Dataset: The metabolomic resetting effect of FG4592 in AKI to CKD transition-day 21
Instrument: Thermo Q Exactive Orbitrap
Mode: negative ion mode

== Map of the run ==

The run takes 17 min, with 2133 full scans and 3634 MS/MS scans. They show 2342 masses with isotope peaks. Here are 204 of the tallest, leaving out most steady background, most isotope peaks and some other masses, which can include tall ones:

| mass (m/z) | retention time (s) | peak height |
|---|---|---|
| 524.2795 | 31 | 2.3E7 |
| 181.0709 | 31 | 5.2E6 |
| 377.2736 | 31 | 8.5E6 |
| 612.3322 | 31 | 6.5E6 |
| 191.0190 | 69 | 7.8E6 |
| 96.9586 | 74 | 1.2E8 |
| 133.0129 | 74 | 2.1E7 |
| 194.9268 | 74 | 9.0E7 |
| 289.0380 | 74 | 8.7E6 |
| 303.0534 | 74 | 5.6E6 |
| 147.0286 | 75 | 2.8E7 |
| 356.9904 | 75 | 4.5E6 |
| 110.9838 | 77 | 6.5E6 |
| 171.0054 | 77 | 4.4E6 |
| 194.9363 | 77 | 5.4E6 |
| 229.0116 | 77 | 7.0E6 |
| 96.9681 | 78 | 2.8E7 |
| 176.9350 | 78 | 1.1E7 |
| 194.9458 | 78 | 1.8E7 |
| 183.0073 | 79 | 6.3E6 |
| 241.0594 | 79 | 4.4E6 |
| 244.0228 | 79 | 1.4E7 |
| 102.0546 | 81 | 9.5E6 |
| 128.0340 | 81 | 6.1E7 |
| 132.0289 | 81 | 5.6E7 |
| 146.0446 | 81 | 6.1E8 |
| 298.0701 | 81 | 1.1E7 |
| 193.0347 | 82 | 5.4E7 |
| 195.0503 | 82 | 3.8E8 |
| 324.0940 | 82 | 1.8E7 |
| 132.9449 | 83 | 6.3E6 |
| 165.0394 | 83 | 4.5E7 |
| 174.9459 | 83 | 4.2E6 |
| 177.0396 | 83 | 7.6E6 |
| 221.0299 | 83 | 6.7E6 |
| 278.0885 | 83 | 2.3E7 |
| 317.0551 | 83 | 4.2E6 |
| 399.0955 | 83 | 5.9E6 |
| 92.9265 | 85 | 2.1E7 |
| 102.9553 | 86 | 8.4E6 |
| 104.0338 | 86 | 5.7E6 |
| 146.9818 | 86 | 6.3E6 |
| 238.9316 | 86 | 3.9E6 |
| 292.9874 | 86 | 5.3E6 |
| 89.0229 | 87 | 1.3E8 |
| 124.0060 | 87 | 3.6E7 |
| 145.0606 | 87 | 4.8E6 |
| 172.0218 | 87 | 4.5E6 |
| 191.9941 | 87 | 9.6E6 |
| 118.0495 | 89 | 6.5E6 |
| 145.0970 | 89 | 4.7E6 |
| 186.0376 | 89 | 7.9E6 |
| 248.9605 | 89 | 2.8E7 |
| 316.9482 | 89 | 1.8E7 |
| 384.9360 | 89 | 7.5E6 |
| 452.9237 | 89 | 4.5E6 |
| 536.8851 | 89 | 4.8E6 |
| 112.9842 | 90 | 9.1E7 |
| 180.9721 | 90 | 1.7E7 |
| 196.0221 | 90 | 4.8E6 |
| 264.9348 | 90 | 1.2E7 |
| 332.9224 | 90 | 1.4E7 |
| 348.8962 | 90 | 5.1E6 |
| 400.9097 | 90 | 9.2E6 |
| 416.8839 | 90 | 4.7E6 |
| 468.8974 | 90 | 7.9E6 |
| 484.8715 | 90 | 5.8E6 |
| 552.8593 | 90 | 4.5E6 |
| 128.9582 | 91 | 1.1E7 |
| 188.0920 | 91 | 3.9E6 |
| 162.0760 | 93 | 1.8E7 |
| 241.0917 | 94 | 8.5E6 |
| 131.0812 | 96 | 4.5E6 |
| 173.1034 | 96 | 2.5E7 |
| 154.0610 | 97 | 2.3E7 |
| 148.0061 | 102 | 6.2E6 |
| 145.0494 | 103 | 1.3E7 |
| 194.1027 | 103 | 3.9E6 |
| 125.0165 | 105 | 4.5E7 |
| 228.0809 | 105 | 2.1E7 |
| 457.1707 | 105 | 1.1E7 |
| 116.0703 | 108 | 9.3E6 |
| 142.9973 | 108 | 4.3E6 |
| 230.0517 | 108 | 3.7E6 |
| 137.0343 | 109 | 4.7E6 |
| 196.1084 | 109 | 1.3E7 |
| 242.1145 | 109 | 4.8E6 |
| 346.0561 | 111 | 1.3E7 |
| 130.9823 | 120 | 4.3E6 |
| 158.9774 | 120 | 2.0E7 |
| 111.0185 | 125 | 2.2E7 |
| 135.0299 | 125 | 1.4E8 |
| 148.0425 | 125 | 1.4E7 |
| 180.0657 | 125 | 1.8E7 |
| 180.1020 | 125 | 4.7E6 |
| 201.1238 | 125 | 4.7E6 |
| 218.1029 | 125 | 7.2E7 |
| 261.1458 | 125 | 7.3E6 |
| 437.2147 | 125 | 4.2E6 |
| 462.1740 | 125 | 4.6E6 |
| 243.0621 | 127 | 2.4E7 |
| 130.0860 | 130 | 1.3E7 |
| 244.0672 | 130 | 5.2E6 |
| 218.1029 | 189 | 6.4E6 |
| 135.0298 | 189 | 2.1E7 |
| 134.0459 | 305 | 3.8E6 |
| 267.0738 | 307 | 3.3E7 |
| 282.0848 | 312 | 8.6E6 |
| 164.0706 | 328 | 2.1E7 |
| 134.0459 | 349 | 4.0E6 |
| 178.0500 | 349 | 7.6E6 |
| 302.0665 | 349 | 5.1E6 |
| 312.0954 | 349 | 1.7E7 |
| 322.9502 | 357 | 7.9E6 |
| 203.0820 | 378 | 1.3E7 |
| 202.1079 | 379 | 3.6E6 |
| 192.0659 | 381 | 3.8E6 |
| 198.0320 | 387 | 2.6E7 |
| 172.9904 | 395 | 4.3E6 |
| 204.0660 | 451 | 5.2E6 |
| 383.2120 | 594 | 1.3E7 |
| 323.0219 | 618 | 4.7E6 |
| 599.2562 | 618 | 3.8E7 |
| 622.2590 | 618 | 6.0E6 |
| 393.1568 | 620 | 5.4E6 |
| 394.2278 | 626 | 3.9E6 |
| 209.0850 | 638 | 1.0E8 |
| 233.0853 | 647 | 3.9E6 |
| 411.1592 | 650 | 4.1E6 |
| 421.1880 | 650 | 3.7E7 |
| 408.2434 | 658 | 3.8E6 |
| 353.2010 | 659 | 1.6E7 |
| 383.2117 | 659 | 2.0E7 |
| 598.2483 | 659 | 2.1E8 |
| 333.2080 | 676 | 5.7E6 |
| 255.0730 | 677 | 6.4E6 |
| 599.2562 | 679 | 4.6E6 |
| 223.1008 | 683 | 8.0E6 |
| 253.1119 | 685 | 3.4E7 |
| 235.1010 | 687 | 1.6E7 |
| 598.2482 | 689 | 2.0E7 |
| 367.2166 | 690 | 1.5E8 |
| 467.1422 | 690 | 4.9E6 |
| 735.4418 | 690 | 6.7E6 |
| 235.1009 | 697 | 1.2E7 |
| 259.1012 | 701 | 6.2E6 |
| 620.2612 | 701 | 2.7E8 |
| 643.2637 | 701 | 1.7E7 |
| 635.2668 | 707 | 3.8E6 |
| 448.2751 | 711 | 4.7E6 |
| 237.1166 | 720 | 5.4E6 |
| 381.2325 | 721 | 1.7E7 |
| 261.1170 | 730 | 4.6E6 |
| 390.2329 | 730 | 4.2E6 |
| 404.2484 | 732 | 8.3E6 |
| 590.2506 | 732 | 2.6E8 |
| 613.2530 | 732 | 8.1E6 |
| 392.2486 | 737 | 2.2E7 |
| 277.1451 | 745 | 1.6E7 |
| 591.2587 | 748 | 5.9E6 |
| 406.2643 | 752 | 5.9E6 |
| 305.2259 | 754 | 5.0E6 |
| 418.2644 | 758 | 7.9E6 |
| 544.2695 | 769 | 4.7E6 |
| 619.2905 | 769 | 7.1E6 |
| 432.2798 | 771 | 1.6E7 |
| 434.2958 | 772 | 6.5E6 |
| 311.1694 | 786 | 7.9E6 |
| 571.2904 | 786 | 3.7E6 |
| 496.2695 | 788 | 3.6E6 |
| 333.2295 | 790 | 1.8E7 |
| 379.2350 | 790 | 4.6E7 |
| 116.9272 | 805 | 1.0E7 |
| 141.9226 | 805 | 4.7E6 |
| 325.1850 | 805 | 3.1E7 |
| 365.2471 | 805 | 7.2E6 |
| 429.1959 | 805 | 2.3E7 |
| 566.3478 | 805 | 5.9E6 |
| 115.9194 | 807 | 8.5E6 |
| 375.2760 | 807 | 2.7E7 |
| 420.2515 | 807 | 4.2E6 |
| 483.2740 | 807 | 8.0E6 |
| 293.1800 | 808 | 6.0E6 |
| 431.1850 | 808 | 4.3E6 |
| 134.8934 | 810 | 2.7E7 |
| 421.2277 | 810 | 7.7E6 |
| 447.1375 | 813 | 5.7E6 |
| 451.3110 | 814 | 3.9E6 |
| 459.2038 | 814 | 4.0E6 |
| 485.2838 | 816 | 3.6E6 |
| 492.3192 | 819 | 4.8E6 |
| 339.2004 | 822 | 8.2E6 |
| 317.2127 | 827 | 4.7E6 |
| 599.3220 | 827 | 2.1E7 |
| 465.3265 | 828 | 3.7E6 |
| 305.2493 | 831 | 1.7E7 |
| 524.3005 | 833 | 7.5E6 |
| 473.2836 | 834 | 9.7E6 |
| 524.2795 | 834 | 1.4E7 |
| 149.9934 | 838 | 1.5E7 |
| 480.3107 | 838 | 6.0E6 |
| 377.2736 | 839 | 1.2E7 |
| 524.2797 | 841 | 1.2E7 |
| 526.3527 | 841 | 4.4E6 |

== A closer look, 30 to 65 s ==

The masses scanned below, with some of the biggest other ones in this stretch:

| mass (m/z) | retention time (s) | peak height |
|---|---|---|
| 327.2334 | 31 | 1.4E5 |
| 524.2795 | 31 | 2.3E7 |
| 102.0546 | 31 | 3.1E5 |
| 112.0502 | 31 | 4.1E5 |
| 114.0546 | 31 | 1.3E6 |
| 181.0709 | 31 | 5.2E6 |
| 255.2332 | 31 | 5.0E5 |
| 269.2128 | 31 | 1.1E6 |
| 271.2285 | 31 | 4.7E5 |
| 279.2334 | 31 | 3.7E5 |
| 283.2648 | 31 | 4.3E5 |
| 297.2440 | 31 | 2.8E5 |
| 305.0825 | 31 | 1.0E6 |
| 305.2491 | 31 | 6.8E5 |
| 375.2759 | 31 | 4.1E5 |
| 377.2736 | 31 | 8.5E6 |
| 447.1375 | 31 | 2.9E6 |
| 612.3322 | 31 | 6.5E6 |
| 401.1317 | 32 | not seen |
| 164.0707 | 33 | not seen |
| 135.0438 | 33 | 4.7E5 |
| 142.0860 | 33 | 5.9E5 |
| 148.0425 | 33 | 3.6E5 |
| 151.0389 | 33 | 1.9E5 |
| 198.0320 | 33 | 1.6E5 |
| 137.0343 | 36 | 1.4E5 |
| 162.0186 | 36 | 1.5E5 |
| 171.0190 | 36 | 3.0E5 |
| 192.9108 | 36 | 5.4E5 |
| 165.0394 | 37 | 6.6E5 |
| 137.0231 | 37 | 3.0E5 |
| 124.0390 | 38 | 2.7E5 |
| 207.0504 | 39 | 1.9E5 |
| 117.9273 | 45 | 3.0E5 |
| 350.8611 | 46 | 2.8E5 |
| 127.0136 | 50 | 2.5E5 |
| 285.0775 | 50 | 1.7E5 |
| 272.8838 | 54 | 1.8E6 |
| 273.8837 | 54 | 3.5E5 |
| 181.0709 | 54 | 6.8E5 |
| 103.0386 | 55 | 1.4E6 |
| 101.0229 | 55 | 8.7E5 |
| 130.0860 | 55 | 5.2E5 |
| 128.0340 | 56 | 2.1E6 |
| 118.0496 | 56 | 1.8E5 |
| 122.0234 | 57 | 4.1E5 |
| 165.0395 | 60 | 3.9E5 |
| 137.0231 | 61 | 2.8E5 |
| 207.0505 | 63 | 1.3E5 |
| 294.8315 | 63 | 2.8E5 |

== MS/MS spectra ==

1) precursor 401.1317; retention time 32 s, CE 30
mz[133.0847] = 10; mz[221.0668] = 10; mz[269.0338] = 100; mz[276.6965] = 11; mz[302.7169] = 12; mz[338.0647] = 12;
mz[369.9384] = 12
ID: Mass differences fit C6H12O6 to 221.0668. Tentative formulas, best first: C20H21N2O7-, score 0.10. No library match.

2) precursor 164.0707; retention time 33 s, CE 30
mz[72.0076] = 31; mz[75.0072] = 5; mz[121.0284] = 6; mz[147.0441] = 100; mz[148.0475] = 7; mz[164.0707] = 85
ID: [M-H]-, C9H11NO2, NC(Cc1ccccc1)C(=O)O, Phenylalanine [level 2].
Annotated peaks:
  m/z 72.0076 C2H2NO2- loss of C7H8
  m/z 121.0284 C7H5O2- loss of C2H5N
  m/z 147.0441 C9H7O2- loss of NH3
  m/z 164.0707 precursor

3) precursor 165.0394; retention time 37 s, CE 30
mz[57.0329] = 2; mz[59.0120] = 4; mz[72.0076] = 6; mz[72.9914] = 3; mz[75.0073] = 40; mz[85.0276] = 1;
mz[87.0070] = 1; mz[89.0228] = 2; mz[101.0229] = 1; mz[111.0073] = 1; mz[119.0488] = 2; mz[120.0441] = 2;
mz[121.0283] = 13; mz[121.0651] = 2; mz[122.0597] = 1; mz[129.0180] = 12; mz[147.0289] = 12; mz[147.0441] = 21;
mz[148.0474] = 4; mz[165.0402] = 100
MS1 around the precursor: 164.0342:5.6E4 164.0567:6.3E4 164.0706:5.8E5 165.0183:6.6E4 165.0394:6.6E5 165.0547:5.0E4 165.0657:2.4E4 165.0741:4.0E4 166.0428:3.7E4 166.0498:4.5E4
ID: Composition C5H9O6-; not identified further. Estimated probability 1.00. Class: Organooxygen compounds.
Annotated peaks:
  m/z 57.0329 C3H5O- loss of C2H4O5
  m/z 59.0120 C2H3O2- loss of C3H6O4
  m/z 72.9914 C2HO3- loss of C3H8O3
  m/z 75.0073 C2H3O3- loss of C3H6O3
  m/z 89.0228 C3H5O3- loss of C2H4O3
  m/z 129.0180 C5H5O4- loss of 2 H2O
  m/z 147.0289 C5H7O5- loss of H2O
  m/z 165.0402 precursor

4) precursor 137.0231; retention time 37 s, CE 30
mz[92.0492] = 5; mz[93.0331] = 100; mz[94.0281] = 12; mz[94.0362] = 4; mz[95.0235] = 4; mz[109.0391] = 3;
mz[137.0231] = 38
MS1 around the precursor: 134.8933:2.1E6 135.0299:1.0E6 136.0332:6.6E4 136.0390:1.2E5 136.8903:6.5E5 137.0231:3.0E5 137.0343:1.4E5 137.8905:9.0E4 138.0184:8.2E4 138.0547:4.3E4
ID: Likely formula C7H6O3 ([M-H]-, ion C7H5O3-). Estimated probability 0.99.
Annotated peaks:
  m/z 93.0331 C6H5O- loss of CO2
  m/z 137.0231 precursor
Chance of each structure for C7H6O3 [M-H]-:
  4-Hydroxybenzoic acid, O=C(O)c1ccc(O)cc1 (24%)
  Salicylic acid, O=C(O)c1ccccc1O (15%)
  3-oxocyclohexa-1,4-diene-1-carboxylic acid, O=C1C=CCC(C(=O)O)=C1 (3%)
  something else (58%)

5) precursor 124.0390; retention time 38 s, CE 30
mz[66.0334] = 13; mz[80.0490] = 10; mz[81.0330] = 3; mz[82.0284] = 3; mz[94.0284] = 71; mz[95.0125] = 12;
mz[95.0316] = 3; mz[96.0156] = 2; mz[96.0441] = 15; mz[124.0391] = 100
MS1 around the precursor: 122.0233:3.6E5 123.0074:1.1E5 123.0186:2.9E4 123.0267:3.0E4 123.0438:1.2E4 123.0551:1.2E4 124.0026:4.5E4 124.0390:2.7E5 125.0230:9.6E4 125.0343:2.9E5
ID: Likely formula C6H7NO2 ([M-H]-, ion C6H6NO2-). Estimated probability 0.96.
Annotated peaks:
  m/z 66.0334 C4H4N- loss of C2H2O2
  m/z 80.0490 C5H6N- loss of CO2
  m/z 81.0330 C5H5O- loss of HNCO
  m/z 94.0284 C5H4NO- loss of CH2O
  m/z 95.0125 C5H3O2- loss of CH3N
  m/z 96.0441 C5H6NO- loss of CO
  m/z 124.0391 precursor
Chance of each structure for C6H7NO2 [M-H]-:
  5-(hydroxymethyl)-1H-pyrrole-2-carbaldehyde, O=Cc1ccc(CO)[nH]1 (12%)
  4-(hydroxymethyl)-1H-pyrrole-2-carbaldehyde, O=Cc1cc(CO)c[nH]1 (12%)
  3-(hydroxymethyl)-1H-pyrrole-2-carbaldehyde, O=Cc1[nH]ccc1CO (9%)
  something else (67%)

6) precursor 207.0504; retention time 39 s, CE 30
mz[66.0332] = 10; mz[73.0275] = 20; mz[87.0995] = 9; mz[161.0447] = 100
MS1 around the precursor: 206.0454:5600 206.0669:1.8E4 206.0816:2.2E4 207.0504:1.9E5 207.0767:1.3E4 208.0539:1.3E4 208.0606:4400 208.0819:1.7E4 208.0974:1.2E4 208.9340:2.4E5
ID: Composition C7H11O7-; not identified further. Estimated probability 0.92.
Annotated peaks:
  m/z 73.0275 C3H5O2- loss of C4H6O5
  m/z 161.0447 C6H9O5- loss of CH2O2

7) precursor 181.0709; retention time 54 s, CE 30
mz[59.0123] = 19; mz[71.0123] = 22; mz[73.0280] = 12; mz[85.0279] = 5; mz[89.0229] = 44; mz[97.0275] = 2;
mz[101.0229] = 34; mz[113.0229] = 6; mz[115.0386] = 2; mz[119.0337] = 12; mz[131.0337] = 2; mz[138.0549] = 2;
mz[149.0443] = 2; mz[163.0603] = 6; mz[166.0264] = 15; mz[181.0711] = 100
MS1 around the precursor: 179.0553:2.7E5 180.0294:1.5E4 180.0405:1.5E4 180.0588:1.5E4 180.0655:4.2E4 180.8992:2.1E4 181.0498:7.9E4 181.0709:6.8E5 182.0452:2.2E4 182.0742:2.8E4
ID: C6H14O6, [M-H]-: Mannitol or an isomer (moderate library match). OCC(O)C(O)C(O)C(O)CO No standard was run, so an isomer is possible. (Organic oxygen compounds > Organooxygen compounds).
Annotated peaks:
  m/z 59.0123 C2H3O2- loss of C4H10O4
  m/z 71.0123 C3H3O2-
  m/z 73.0280 C3H5O2- loss of C3H8O4
  m/z 85.0279 C4H5O2-
  m/z 89.0229 C3H5O3- loss of C3H8O3
  m/z 97.0275 C5H5O2-
  m/z 101.0229 C4H5O3-
  m/z 113.0229 C5H5O3-
  m/z 115.0386 C5H7O3-
  m/z 119.0337 C4H7O4- loss of C2H6O2
  m/z 131.0337 C5H7O4-
  m/z 149.0443 C5H9O5- loss of CH4O
  m/z 163.0603 C6H11O5- loss of H2O
  m/z 181.0711 precursor

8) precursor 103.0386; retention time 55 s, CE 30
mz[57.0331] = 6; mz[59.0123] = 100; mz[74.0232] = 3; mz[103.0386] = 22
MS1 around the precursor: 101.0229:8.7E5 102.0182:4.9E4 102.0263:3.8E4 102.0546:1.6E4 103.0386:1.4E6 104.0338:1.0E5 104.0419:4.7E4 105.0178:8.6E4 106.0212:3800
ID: Composition C4H7O3-; not identified further. Estimated probability 1.00.
Annotated peaks:
  m/z 57.0331 C3H5O- loss of CH2O2
  m/z 59.0123 C2H3O2- loss of C2H4O
  m/z 103.0386 precursor

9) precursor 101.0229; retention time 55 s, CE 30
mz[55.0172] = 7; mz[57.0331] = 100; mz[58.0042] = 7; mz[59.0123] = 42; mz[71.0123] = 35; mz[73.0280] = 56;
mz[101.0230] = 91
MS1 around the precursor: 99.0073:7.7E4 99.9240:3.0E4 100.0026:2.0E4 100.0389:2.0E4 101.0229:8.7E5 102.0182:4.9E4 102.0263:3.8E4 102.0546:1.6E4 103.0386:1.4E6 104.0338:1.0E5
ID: The ion is best explained as C4H5O3-.
Annotated peaks:
  m/z 55.0172 C3H3O- loss of CH2O2
  m/z 57.0331 C3H5O- loss of CO2
  m/z 59.0123 C2H3O2- loss of C2H2O
  m/z 71.0123 C3H3O2- loss of CH2O
  m/z 73.0280 C3H5O2- loss of CO
  m/z 101.0230 precursor

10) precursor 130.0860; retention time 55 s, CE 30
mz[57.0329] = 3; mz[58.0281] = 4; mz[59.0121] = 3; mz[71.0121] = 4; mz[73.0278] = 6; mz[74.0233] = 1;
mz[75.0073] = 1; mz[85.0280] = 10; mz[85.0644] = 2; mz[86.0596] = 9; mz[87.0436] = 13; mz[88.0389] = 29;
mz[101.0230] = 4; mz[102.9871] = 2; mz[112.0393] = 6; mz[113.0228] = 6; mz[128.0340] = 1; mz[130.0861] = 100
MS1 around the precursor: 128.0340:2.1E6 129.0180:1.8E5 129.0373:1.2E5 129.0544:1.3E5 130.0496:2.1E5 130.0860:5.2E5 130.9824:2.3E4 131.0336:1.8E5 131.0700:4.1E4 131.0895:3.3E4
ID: Likely formula C6H13NO2 ([M-H]-, ion C6H12NO2-). Estimated probability 0.97.
Annotated peaks:
  m/z 57.0329 C3H5O- loss of C3H7NO
  m/z 58.0281 C2H4NO- loss of C4H8O
  m/z 59.0121 C2H3O2- loss of C4H9N
  m/z 71.0121 C3H3O2- loss of C3H9N
  m/z 73.0278 C3H5O2- loss of C3H7N
  m/z 85.0280 C4H5O2- loss of C2H7N
  m/z 85.0644 C5H9O- loss of CH3NO
  m/z 86.0596 C4H8NO- loss of C2H4O
  m/z 87.0436 C4H7O2- loss of C2H5N
  m/z 88.0389 C3H6NO2- loss of C3H6
  m/z 130.0861 precursor
Chance of each structure for C6H13NO2 [M-H]-:
  Leucine, CC(C)CC(N)C(=O)O (23%)
  2-(propan-2-ylamino)propanoic acid, CC(C)NC(C)C(=O)O (6%)
  Isoleucine, CCC(C)C(N)C(=O)O (4%)
  something else (67%)

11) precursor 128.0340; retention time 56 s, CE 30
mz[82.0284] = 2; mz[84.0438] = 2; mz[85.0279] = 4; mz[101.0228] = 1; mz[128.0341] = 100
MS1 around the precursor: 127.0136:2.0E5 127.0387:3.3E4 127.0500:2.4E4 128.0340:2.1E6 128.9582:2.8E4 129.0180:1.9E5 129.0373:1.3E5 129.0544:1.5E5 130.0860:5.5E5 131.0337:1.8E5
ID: Composition C5H6NO3-; not identified further. Estimated probability 1.00.
Annotated peaks:
  m/z 82.0284 C4H4NO- loss of CH2O2
  m/z 84.0438 C4H6NO- loss of CO2
  m/z 85.0279 C4H5O2- loss of HNCO
  m/z 101.0228 C4H5O3- loss of HCN
  m/z 128.0341 precursor

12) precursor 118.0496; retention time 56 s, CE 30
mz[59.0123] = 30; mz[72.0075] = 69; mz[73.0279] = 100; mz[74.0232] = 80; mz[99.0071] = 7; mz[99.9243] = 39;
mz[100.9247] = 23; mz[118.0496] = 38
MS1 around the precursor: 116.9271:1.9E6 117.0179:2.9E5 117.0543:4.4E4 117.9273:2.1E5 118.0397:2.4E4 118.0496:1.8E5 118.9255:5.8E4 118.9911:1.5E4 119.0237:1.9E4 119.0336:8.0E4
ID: Likely formula C4H9NO3 ([M-H]-, ion C4H8NO3-). Estimated probability 0.91.
Annotated peaks:
  m/z 59.0123 C2H3O2- loss of C2H5NO
  m/z 72.0075 C2H2NO2- loss of C2H6O
  m/z 73.0279 C3H5O2- loss of CH3NO
  m/z 74.0232 C2H4NO2- loss of C2H4O
  m/z 118.0496 precursor
Chance of each structure for C4H9NO3 [M-H]-:
  threonine, CC(O)C(N)C(=O)O (45%)
  O-methylserine, COCC(N)C(=O)O (15%)
  1-nitrosobutane-2,3-diol, CC(O)C(O)CN=O (3%)
  something else (37%)

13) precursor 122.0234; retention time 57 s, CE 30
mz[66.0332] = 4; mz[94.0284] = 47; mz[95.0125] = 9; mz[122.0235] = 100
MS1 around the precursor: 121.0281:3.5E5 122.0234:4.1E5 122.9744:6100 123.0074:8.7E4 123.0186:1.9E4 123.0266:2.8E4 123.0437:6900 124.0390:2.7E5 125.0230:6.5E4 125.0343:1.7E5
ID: Likely formula C6H5NO2 ([M-H]-, ion C6H4NO2-). Estimated probability 0.89.
Annotated peaks:
  m/z 66.0332 C4H4N- loss of C2O2
  m/z 94.0284 C5H4NO- loss of CO
  m/z 95.0125 C5H3O2- loss of HCN
  m/z 122.0235 precursor

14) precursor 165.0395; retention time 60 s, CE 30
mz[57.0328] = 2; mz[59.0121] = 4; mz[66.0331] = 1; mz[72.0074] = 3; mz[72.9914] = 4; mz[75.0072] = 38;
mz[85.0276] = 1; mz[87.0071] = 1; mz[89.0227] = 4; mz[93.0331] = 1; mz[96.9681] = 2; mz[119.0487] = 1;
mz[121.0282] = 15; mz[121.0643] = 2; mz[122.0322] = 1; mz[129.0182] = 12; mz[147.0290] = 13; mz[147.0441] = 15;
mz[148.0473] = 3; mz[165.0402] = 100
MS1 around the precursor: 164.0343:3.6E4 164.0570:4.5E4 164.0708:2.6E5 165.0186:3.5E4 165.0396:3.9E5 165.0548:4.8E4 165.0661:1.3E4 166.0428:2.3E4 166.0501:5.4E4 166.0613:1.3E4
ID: Composition C5H9O6-; not identified further. Estimated probability 1.00. Class: Organooxygen compounds.
Annotated peaks:
  m/z 57.0328 C3H5O- loss of C2H4O5
  m/z 59.0121 C2H3O2- loss of C3H6O4
  m/z 72.9914 C2HO3- loss of C3H8O3
  m/z 75.0072 C2H3O3- loss of C3H6O3
  m/z 89.0227 C3H5O3- loss of C2H4O3
  m/z 129.0182 C5H5O4- loss of 2 H2O
  m/z 147.0290 C5H7O5- loss of H2O
  m/z 165.0402 precursor

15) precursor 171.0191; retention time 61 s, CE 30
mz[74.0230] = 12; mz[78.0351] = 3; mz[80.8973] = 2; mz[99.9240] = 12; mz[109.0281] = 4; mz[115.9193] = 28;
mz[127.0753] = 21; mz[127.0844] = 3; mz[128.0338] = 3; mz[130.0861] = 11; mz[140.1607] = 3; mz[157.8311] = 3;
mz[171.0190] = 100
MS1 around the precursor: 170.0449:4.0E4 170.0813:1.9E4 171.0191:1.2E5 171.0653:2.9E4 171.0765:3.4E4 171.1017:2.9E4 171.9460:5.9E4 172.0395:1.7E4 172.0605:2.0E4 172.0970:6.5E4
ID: By mass alone: 78.0351 C5H4N-. No formula scored well. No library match.

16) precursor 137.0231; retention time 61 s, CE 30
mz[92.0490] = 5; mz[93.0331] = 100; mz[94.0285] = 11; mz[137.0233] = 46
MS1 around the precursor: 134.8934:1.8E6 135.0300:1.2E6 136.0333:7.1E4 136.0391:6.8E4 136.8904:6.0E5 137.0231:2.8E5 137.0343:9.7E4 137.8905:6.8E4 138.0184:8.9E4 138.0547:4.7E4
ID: Likely formula C7H6O3 ([M-H]-, ion C7H5O3-). Estimated probability 0.99.
Annotated peaks:
  m/z 93.0331 C6H5O- loss of CO2
  m/z 137.0233 precursor
Chance of each structure for C7H6O3 [M-H]-:
  4-Hydroxybenzoic acid, O=C(O)c1ccc(O)cc1 (24%)
  Salicylic acid, O=C(O)c1ccccc1O (15%)
  3-oxocyclohexa-1,4-diene-1-carboxylic acid, O=C1C=CCC(C(=O)O)=C1 (3%)
  something else (58%)

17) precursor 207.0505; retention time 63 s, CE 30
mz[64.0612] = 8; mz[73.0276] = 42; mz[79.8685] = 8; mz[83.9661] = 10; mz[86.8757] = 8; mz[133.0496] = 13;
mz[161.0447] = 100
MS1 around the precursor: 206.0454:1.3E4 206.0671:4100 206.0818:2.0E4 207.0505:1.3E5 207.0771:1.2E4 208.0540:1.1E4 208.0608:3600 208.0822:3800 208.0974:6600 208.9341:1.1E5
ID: Composition C7H11O7-; not identified further. Estimated probability 1.00.
Annotated peaks:
  m/z 73.0276 C3H5O2- loss of C4H6O5
  m/z 133.0496 C5H9O4- loss of C2H2O3
  m/z 161.0447 C6H9O5- loss of CH2O2

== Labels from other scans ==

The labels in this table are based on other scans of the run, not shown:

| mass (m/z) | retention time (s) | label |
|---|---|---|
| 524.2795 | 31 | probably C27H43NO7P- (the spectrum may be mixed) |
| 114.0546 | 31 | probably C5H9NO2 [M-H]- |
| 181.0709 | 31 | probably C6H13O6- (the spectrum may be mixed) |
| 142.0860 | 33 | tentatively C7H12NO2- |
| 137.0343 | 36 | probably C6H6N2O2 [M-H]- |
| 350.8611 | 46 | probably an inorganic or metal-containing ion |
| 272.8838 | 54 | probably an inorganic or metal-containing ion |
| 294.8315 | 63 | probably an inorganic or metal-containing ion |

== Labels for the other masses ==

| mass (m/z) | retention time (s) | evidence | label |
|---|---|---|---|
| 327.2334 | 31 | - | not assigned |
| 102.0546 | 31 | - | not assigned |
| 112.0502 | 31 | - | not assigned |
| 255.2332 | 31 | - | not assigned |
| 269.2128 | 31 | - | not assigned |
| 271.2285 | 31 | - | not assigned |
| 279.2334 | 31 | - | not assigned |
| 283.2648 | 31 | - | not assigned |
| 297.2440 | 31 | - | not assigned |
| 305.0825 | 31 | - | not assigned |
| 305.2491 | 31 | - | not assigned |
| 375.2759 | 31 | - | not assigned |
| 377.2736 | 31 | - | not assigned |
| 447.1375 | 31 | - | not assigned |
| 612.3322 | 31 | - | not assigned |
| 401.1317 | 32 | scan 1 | not assigned |
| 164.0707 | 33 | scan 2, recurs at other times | putatively Phenylalanine, C9H11NO2 [M-H]- (not in the survey scan, so doubtful) (perhaps background, or a peak's tail) |
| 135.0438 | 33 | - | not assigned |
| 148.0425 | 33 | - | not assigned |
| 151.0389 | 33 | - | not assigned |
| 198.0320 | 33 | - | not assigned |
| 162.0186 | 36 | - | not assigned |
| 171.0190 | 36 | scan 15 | not assigned |
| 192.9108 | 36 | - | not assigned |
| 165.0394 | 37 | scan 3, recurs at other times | C5H9O6- (perhaps background, or a peak's tail) |
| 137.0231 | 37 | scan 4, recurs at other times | probably C7H6O3 [M-H]- (perhaps background, or a peak's tail) |
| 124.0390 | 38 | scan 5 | probably C6H7NO2 [M-H]- |
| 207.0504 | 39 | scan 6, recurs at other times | C7H11O7- (perhaps background, or a peak's tail) |
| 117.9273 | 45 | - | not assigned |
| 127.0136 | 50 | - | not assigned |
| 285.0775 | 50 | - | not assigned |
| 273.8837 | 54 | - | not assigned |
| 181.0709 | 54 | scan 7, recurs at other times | tentatively Mannitol or an isomer, C6H14O6 [M-H]- (perhaps background, or a peak's tail) |
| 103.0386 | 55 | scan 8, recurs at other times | C4H7O3- (perhaps background, or a peak's tail) |
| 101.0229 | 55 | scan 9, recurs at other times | C4H5O3- (perhaps background, or a peak's tail) |
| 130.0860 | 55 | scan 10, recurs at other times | probably C6H13NO2 [M-H]- (perhaps background, or a peak's tail) |
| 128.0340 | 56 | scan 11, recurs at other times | C5H6NO3- (perhaps background, or a peak's tail) |
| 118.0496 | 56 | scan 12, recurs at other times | probably C4H9NO3 [M-H]- (perhaps background, or a peak's tail) |
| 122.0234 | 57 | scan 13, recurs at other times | probably C6H5NO2 [M-H]- (perhaps background, or a peak's tail) |
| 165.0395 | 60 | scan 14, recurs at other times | C5H9O6- (perhaps background, or a peak's tail) |
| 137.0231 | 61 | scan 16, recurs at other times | probably C7H6O3 [M-H]- (perhaps background, or a peak's tail) |
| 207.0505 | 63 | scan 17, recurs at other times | C7H11O7- (perhaps background, or a peak's tail) |